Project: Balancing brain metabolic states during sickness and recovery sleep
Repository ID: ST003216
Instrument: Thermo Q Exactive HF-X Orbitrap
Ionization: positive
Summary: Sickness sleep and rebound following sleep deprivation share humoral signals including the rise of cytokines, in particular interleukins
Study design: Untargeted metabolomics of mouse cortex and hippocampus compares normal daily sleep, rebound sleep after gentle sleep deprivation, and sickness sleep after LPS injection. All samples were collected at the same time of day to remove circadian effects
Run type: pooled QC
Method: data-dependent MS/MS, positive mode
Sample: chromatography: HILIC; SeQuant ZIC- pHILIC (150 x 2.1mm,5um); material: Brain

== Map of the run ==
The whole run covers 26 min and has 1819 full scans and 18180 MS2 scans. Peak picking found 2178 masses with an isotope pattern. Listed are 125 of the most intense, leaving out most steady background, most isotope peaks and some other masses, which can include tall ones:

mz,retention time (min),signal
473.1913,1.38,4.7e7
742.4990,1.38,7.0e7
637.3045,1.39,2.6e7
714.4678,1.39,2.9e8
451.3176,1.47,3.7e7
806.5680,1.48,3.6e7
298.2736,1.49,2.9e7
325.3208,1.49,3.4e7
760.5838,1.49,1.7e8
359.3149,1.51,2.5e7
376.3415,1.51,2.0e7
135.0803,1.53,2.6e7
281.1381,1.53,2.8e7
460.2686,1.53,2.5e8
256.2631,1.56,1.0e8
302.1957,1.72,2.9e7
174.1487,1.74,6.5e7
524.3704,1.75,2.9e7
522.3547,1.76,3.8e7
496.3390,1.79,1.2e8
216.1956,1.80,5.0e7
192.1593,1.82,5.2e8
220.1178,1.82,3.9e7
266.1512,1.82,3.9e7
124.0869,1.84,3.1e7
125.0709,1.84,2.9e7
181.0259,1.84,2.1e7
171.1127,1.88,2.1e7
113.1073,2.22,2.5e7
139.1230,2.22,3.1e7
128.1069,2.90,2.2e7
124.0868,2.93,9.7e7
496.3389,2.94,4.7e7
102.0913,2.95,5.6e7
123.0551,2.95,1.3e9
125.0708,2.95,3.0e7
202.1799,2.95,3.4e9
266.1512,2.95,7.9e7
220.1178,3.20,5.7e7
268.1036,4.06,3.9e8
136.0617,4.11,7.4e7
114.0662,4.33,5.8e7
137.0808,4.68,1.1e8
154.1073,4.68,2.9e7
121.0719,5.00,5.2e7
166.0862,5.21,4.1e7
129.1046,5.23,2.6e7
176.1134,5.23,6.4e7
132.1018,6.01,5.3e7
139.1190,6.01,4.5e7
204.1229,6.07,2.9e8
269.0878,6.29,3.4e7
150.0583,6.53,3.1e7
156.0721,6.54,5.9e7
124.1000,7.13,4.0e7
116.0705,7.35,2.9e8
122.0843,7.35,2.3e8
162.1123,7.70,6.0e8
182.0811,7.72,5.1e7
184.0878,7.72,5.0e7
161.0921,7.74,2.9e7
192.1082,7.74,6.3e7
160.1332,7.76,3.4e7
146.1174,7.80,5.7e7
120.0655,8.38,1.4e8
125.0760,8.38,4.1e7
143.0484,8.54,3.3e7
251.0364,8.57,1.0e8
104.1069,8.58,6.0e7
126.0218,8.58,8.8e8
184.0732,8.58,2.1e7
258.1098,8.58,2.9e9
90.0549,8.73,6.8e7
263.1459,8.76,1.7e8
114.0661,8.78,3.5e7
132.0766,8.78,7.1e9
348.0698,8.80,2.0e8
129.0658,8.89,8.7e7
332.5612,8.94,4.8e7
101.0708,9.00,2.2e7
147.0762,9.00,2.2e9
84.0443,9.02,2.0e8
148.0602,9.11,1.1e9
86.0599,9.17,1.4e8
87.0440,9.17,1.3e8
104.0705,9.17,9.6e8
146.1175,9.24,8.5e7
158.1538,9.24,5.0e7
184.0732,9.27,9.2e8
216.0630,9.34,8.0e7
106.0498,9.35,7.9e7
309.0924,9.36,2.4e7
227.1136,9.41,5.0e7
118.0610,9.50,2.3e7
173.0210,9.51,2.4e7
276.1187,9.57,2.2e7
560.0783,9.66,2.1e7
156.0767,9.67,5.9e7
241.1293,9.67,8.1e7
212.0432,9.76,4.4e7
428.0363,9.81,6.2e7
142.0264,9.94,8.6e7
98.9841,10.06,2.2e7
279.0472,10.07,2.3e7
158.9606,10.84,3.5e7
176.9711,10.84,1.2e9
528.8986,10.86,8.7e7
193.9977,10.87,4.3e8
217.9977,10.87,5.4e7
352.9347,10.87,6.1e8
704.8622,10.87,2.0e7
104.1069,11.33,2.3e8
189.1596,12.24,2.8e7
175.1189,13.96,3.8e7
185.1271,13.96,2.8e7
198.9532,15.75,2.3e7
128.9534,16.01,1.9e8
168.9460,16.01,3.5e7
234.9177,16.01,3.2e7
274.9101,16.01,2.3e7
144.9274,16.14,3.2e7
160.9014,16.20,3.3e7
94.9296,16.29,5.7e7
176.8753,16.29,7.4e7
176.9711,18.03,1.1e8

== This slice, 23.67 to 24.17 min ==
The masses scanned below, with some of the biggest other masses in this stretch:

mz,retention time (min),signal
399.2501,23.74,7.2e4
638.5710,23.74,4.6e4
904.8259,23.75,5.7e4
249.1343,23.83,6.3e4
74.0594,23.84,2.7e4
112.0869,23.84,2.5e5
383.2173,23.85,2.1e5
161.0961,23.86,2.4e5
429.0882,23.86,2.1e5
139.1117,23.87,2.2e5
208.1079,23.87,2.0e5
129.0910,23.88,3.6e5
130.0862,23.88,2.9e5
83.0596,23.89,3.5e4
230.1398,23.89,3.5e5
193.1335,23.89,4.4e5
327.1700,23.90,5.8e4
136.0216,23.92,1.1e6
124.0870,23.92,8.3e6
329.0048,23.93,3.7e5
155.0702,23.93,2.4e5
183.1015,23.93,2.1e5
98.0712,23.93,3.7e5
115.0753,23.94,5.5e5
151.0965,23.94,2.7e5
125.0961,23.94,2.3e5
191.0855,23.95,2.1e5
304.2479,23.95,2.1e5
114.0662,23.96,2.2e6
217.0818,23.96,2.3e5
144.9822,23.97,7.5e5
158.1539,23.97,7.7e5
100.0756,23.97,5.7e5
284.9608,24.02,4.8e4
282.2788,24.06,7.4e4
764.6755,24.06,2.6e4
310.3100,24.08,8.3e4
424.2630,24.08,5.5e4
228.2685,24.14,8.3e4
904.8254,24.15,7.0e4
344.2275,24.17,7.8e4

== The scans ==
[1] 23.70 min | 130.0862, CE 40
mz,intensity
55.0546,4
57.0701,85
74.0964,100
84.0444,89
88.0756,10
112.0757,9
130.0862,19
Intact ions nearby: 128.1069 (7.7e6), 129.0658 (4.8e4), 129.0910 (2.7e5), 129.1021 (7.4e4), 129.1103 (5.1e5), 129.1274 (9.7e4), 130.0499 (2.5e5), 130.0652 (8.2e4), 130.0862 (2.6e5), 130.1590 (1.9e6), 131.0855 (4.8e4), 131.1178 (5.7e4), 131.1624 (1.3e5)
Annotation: Fragments: 88.0756 C4H10NO+, 84.0444 C4H6NO+, 74.0964 C4H12N+, 57.0701 C4H9+. Likely formula C6H11NO2 ([M+H]+, ion C6H12NO2+).
Chance of each structure for C6H11NO2 [M+H]+: Pipecolic acid, O=C(O)C1CCCCN1 37%; N-(2-methylpropyl)-2-oxoacetamide, CC(C)CNC(=O)C=O 4%; not listed 59%

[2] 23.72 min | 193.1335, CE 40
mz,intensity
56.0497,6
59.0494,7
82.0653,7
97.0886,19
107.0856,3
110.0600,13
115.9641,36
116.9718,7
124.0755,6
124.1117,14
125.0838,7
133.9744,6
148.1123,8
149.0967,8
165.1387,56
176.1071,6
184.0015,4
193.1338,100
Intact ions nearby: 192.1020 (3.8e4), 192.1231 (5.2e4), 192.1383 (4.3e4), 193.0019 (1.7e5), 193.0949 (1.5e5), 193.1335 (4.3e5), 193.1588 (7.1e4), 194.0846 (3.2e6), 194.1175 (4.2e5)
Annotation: Fragments: 165.1387 C10H17N2+, 149.0967 C10H13O+, 124.1117 C8H14N+, 110.0600 C6H8NO+. Ion formula C11H17N2O+; adduct and structure open.

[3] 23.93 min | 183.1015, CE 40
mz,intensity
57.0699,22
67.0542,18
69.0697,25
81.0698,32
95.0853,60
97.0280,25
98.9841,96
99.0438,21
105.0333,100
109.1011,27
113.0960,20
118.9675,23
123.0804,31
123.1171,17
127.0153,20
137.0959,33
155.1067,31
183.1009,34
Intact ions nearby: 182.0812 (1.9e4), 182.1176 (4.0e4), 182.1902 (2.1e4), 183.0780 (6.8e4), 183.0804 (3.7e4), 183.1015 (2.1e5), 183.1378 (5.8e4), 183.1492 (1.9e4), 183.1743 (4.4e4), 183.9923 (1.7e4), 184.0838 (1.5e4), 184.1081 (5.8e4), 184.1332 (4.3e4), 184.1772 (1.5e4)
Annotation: Assigned product ions: 137.0959 C9H13O+, 105.0333 C7H5O+, 95.0853 C7H11+. Ion formula C10H15O3+; adduct and structure open.

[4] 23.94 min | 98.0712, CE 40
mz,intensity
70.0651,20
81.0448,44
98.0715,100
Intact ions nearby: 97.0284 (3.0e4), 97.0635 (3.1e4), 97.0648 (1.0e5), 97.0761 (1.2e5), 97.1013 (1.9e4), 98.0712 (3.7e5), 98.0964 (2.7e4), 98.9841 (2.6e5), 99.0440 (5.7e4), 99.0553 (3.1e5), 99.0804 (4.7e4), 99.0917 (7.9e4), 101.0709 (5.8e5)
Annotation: Likely formula C4H7N3 ([M+H]+, ion C4H8N3+).

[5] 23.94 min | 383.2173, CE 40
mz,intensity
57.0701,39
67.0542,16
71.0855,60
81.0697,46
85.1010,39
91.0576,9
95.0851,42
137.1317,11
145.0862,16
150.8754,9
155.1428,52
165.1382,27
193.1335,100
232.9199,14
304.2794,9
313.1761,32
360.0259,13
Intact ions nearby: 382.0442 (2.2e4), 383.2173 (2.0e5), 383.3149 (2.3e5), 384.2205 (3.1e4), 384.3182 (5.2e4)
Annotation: Formula candidates: C19H31N2O6+, score 0.91. If right, neutral C19H30N2O6, [M+H]+. Assuming C19H31N2O6+: assigned ions: 193.1335 C11H17N2O+, 71.0855 C5H11+. The spectrum may be mixed.

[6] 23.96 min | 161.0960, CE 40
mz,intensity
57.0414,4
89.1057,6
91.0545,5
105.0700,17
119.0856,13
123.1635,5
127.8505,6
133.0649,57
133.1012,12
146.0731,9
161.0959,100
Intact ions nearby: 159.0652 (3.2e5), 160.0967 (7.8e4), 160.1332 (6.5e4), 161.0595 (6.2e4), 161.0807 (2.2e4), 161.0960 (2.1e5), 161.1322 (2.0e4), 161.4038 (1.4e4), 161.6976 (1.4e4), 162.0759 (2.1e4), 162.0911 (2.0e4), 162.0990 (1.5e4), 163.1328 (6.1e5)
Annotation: Ion formula C11H13O+; adduct and structure open. Possibly formed in the source.

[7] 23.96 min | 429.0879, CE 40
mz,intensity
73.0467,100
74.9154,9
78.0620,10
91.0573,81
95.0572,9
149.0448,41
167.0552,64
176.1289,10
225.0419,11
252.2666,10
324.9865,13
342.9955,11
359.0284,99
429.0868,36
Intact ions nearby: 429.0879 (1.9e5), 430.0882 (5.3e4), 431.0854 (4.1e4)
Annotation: Likely siloxane background ion.

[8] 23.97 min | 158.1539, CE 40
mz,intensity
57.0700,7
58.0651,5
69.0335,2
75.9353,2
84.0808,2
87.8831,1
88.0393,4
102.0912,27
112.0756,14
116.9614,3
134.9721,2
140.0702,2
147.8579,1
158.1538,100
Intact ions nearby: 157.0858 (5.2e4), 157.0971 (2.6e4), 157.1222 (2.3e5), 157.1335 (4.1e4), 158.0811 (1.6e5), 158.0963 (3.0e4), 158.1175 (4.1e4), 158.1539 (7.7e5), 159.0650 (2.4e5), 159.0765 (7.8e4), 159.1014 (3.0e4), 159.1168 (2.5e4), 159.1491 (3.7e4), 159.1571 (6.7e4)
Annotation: Neutral losses: C4H8 to 102.0912. Best ion formula, uncertain: C9H20NO+. A better scan would help confirm this.

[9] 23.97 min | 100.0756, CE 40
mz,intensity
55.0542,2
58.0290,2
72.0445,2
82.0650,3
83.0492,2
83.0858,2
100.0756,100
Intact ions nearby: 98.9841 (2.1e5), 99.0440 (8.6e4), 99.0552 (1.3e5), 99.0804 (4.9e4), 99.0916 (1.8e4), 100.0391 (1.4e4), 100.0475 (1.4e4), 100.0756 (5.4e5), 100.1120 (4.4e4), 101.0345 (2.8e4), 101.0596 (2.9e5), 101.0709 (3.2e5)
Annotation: Fragment formulas: 83.0492 C5H7O+, 82.0650 C5H8N+, 58.0290 C2H4NO+. Ion formula C5H10NO+; adduct and structure open.

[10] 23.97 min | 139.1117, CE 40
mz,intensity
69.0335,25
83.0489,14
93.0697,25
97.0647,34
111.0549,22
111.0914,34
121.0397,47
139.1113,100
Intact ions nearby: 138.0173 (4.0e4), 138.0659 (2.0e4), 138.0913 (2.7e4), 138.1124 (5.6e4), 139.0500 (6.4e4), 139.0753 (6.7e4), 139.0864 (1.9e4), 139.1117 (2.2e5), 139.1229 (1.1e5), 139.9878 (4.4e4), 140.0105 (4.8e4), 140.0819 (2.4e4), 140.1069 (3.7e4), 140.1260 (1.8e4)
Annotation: Neutral losses: C3H6 to 97.0647, C2H6O to 93.0697, C4H8 to 83.0489. Fragments: 97.0647 C6H9O+, 69.0335 C4H5O+. Ion formula C9H15O+; adduct and structure open. The spectrum may be mixed.

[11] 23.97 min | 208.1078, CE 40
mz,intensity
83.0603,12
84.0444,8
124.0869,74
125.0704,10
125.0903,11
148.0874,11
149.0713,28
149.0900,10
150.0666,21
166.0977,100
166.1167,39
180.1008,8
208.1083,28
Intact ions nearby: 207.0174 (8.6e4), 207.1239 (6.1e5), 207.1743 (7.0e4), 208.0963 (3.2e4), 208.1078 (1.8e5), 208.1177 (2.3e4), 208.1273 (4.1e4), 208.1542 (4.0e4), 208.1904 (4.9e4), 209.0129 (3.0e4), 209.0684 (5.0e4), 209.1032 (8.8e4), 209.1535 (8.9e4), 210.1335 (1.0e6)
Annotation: Assigned ions: 166.0977 C8H12N3O+, 149.0713 C8H9N2O+, 124.0869 C6H10N3+. Ion formula C10H14N3O2+; adduct and structure open.

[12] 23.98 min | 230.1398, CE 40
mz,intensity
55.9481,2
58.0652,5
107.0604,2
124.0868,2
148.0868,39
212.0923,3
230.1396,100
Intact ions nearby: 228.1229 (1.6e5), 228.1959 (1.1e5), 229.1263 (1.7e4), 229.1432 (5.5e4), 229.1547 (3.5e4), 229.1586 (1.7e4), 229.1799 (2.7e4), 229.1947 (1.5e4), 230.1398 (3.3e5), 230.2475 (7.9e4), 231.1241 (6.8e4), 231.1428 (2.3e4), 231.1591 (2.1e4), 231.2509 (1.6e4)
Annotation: Fragments: 148.0868 C8H10N3+, 124.0868 C6H10N3+, 107.0604 C6H7N2+, 58.0652 C3H8N+. Ion formula C12H16N5+; adduct and structure open.

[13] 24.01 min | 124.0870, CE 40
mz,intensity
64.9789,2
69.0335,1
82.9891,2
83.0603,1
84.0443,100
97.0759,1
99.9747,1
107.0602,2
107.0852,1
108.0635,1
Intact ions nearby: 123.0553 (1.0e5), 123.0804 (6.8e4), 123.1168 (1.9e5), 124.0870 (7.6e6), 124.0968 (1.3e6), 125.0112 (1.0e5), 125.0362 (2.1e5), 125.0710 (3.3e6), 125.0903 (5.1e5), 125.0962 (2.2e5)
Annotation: Best ion formula, uncertain: C6H10N3+. Much of the strong signal is not assigned to this ion.

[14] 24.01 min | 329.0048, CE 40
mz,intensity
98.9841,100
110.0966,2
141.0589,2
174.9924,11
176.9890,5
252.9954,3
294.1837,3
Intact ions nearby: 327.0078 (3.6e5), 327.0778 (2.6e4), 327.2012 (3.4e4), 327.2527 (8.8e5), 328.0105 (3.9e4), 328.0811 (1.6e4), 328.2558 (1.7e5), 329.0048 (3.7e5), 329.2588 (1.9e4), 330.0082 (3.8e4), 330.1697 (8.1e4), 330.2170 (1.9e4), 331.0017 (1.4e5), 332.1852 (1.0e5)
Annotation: Formula candidates: C6H11N4O8P2+, score 0.23.

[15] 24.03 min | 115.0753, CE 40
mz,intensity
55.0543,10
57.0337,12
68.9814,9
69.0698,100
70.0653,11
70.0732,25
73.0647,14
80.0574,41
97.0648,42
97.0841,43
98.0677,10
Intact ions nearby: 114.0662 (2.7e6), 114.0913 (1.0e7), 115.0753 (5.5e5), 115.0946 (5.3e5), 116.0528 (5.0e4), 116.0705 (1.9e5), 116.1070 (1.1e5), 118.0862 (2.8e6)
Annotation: Neutral losses: H2O to 97.0648, CH2O2 to 69.0698. By mass alone: 97.0648 C6H9O+, 73.0647 C4H9O+, 70.0653 C4H8N+, 69.0698 C5H9+, 57.0337 C3H5O+. The spectrum may be mixed.

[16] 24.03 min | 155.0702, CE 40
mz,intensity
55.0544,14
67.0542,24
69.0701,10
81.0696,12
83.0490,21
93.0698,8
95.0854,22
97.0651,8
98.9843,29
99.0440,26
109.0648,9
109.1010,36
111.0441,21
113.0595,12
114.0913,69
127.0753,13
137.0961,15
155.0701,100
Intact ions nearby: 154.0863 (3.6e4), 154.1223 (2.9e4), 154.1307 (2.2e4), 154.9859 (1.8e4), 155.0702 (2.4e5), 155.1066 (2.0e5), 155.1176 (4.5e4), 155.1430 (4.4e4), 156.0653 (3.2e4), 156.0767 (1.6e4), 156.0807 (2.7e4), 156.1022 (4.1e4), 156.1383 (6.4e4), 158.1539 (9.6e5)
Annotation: Fragments: 111.0441 C6H7O2+, 99.0440 C5H7O2+, 83.0490 C5H7O+, 67.0542 C5H7+. Ion formula C8H11O3+; adduct and structure open. The spectrum may be mixed.

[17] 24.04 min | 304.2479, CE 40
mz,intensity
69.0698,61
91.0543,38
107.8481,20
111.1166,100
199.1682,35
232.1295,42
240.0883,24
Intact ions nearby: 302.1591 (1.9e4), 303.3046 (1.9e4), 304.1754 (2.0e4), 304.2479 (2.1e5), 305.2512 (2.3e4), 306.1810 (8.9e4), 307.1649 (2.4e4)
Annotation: Peaks explained: 111.1166 C8H15+, 91.0543 C7H7+, 69.0698 C5H9+. Likely 2,2,4-Trimethyl-1,3-pentadienol diisobutyrate, CC(C)C(=O)OCC(C)(C)C(OC(=O)C(C)C)C(C)C (C16H30O4, [M+NH4]+).
Chance of each structure for C16H30O4 [M+NH4]+: 2,2,4-Trimethyl-1,3-pentadienol diisobutyrate, CC(C)C(=O)OCC(C)(C)C(OC(=O)C(C)C)C(C)C 72%; (3-butanoyloxy-2,2,4-trimethylpentyl) butanoate, CCCC(=O)OCC(C)(C)C(OC(=O)CCC)C(C)C 8%; 2,4,4-trimethylpentane-1,3-diyl bis(2-methylpropanoate), CC(C)C(=O)OCC(C)C(OC(=O)C(C)C)C(C)(C)C 3%; not listed 17%

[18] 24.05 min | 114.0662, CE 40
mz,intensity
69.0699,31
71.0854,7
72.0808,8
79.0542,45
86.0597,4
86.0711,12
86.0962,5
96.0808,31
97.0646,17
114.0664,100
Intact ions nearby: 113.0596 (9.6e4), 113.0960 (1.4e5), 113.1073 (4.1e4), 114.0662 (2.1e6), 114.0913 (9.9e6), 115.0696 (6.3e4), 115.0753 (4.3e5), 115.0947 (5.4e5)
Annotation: Best ion formula, uncertain: C4H8N3O+. This spectrum alone may not be enough to confirm it. The spectrum may be mixed.

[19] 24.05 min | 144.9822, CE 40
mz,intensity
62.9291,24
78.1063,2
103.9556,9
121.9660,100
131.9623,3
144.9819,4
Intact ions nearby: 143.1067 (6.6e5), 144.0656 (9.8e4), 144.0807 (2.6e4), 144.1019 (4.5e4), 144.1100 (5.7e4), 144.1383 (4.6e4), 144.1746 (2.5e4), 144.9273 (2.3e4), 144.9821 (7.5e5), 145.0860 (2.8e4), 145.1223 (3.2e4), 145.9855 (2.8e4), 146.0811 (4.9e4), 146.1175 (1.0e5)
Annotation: Likely inorganic or metal-containing ion.

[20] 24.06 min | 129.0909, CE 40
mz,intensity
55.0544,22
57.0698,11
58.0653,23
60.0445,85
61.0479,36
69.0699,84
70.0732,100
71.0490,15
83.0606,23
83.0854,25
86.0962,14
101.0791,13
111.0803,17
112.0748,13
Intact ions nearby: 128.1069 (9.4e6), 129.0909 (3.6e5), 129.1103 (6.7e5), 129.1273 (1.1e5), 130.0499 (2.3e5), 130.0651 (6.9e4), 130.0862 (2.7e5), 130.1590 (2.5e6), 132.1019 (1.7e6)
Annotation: Neutral losses: C2H4O2 to 69.0699. By mass alone: 83.0854 C6H11+, 83.0606 C4H7N2+, 69.0699 C5H9+, 60.0445 C2H6NO+, 58.0653 C3H8N+. The spectrum may be mixed.

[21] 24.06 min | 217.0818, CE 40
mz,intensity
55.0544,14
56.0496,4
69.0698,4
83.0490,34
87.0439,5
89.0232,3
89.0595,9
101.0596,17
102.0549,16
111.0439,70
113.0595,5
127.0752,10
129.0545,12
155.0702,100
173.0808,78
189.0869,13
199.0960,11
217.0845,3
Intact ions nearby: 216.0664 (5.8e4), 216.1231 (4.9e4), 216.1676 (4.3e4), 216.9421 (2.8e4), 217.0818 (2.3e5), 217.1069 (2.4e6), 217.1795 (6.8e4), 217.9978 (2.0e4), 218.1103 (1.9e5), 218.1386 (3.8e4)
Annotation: Peaks explained: 111.0439 C6H7O2+, 102.0549 C4H8NO2+, 101.0596 C5H9O2+, 83.0490 C5H7O+. Likely formula C8H12N2O5 ([M+H]+, ion C8H13N2O5+). The spectrum may be mixed.

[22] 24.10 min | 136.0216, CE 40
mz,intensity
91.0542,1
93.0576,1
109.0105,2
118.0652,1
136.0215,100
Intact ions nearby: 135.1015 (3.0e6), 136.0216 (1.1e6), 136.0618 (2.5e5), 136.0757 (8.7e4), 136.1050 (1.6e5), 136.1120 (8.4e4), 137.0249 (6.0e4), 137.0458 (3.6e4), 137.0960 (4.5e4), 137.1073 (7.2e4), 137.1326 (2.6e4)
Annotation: Ion formula C7H6NS+; adduct and structure open.

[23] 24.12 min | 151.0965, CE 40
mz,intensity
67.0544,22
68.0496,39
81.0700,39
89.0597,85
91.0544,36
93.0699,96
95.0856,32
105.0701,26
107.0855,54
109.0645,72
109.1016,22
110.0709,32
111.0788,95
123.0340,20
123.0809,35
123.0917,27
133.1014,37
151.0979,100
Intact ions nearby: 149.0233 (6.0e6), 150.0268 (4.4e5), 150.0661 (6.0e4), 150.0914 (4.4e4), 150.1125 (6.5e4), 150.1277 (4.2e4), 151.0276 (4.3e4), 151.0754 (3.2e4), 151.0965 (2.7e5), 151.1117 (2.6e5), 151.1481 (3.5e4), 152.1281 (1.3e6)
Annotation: By mass alone: 123.0917 C7H11N2+, 110.0709 C5H8N3+, 89.0597 C4H9O2+, 68.0496 C4H6N+. Commonly read as 110.0709 (histidine immonium), 89.0597 (polyethylene glycol unit), though other structures fit. The spectrum may be mixed.

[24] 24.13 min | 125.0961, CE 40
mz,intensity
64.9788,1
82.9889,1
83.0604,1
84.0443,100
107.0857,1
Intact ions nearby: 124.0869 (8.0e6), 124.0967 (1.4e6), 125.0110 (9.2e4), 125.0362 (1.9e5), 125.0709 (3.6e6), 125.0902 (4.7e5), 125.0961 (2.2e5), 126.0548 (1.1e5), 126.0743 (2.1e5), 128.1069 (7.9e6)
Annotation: Best ion formula, uncertain: C8H13O+. The spectrum may be mixed.

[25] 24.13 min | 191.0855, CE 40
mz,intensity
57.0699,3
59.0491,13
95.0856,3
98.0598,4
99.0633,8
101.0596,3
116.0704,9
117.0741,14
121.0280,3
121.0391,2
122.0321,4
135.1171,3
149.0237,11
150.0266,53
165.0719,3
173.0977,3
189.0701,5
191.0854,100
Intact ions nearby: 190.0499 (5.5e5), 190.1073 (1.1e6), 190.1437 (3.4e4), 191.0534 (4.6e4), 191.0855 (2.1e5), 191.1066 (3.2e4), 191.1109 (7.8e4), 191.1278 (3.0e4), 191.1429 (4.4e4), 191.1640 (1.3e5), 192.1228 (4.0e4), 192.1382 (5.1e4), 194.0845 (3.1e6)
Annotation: By mass alone: 116.0704 C5H10NO2+, 98.0598 C5H8NO+, 95.0856 C7H11+, 59.0491 C3H7O+, 57.0699 C4H9+. The spectrum may be mixed.

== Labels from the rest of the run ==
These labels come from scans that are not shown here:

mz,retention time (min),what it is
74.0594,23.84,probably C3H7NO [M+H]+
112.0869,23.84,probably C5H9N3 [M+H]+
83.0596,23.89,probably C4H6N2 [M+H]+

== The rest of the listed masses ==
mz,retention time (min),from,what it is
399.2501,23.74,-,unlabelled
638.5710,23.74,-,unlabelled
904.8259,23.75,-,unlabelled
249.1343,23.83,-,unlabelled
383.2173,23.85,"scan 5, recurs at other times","unlabelled (perhaps background, or a peak's tail)"
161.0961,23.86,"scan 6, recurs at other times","C11H13O+ (perhaps background, or a peak's tail)"
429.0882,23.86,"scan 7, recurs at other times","probably a siloxane background ion (perhaps background, or a peak's tail)"
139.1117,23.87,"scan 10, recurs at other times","probably C9H15O+ (the spectrum may be mixed) (perhaps background, or a peak's tail)"
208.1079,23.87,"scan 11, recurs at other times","C10H14N3O2+ (perhaps background, or a peak's tail)"
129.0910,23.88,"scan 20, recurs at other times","unlabelled (perhaps background, or a peak's tail)"
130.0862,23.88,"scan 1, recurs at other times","probably C6H11NO2 [M+H]+ (perhaps background, or a peak's tail)"
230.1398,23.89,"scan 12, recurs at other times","C12H16N5+ (perhaps background, or a peak's tail)"
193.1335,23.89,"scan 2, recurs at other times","C11H17N2O+ (perhaps background, or a peak's tail)"
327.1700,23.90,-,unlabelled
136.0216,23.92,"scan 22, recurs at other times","C7H6NS+ (perhaps background, or a peak's tail)"
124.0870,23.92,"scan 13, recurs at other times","tentatively C6H10N3+ (the spectrum may be mixed) (perhaps background, or a peak's tail)"
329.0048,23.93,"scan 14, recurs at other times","unlabelled (perhaps background, or a peak's tail)"
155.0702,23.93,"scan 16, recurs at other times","C8H11O3+ (the spectrum may be mixed) (perhaps background, or a peak's tail)"
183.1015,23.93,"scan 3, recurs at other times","C10H15O3+ (perhaps background, or a peak's tail)"
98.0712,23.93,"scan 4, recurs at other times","probably C4H7N3 [M+H]+ (perhaps background, or a peak's tail)"
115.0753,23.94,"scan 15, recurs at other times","unlabelled (perhaps background, or a peak's tail)"
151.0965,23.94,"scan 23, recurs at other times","unlabelled (perhaps background, or a peak's tail)"
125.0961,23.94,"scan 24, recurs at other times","tentatively C8H13O+ (the spectrum may be mixed) (perhaps background, or a peak's tail)"
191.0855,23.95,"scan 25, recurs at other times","unlabelled (perhaps background, or a peak's tail)"
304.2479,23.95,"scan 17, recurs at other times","likely 2,2,4-Trimethyl-1,3-pentadienol diisobutyrate, C16H30O4 [M+NH4]+, usually a lab contaminant (perhaps background, or a peak's tail)"
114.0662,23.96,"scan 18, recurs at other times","tentatively C4H8N3O+ (the spectrum may be mixed) (perhaps background, or a peak's tail)"
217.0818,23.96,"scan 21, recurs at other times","probably C8H12N2O5 [M+H]+ (the spectrum may be mixed) (perhaps background, or a peak's tail)"
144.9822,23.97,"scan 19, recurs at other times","probably an inorganic or metal-containing ion (perhaps background, or a peak's tail)"
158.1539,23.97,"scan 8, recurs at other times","tentatively C9H20NO+ (perhaps background, or a peak's tail)"
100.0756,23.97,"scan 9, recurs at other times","C5H10NO+ (perhaps background, or a peak's tail)"
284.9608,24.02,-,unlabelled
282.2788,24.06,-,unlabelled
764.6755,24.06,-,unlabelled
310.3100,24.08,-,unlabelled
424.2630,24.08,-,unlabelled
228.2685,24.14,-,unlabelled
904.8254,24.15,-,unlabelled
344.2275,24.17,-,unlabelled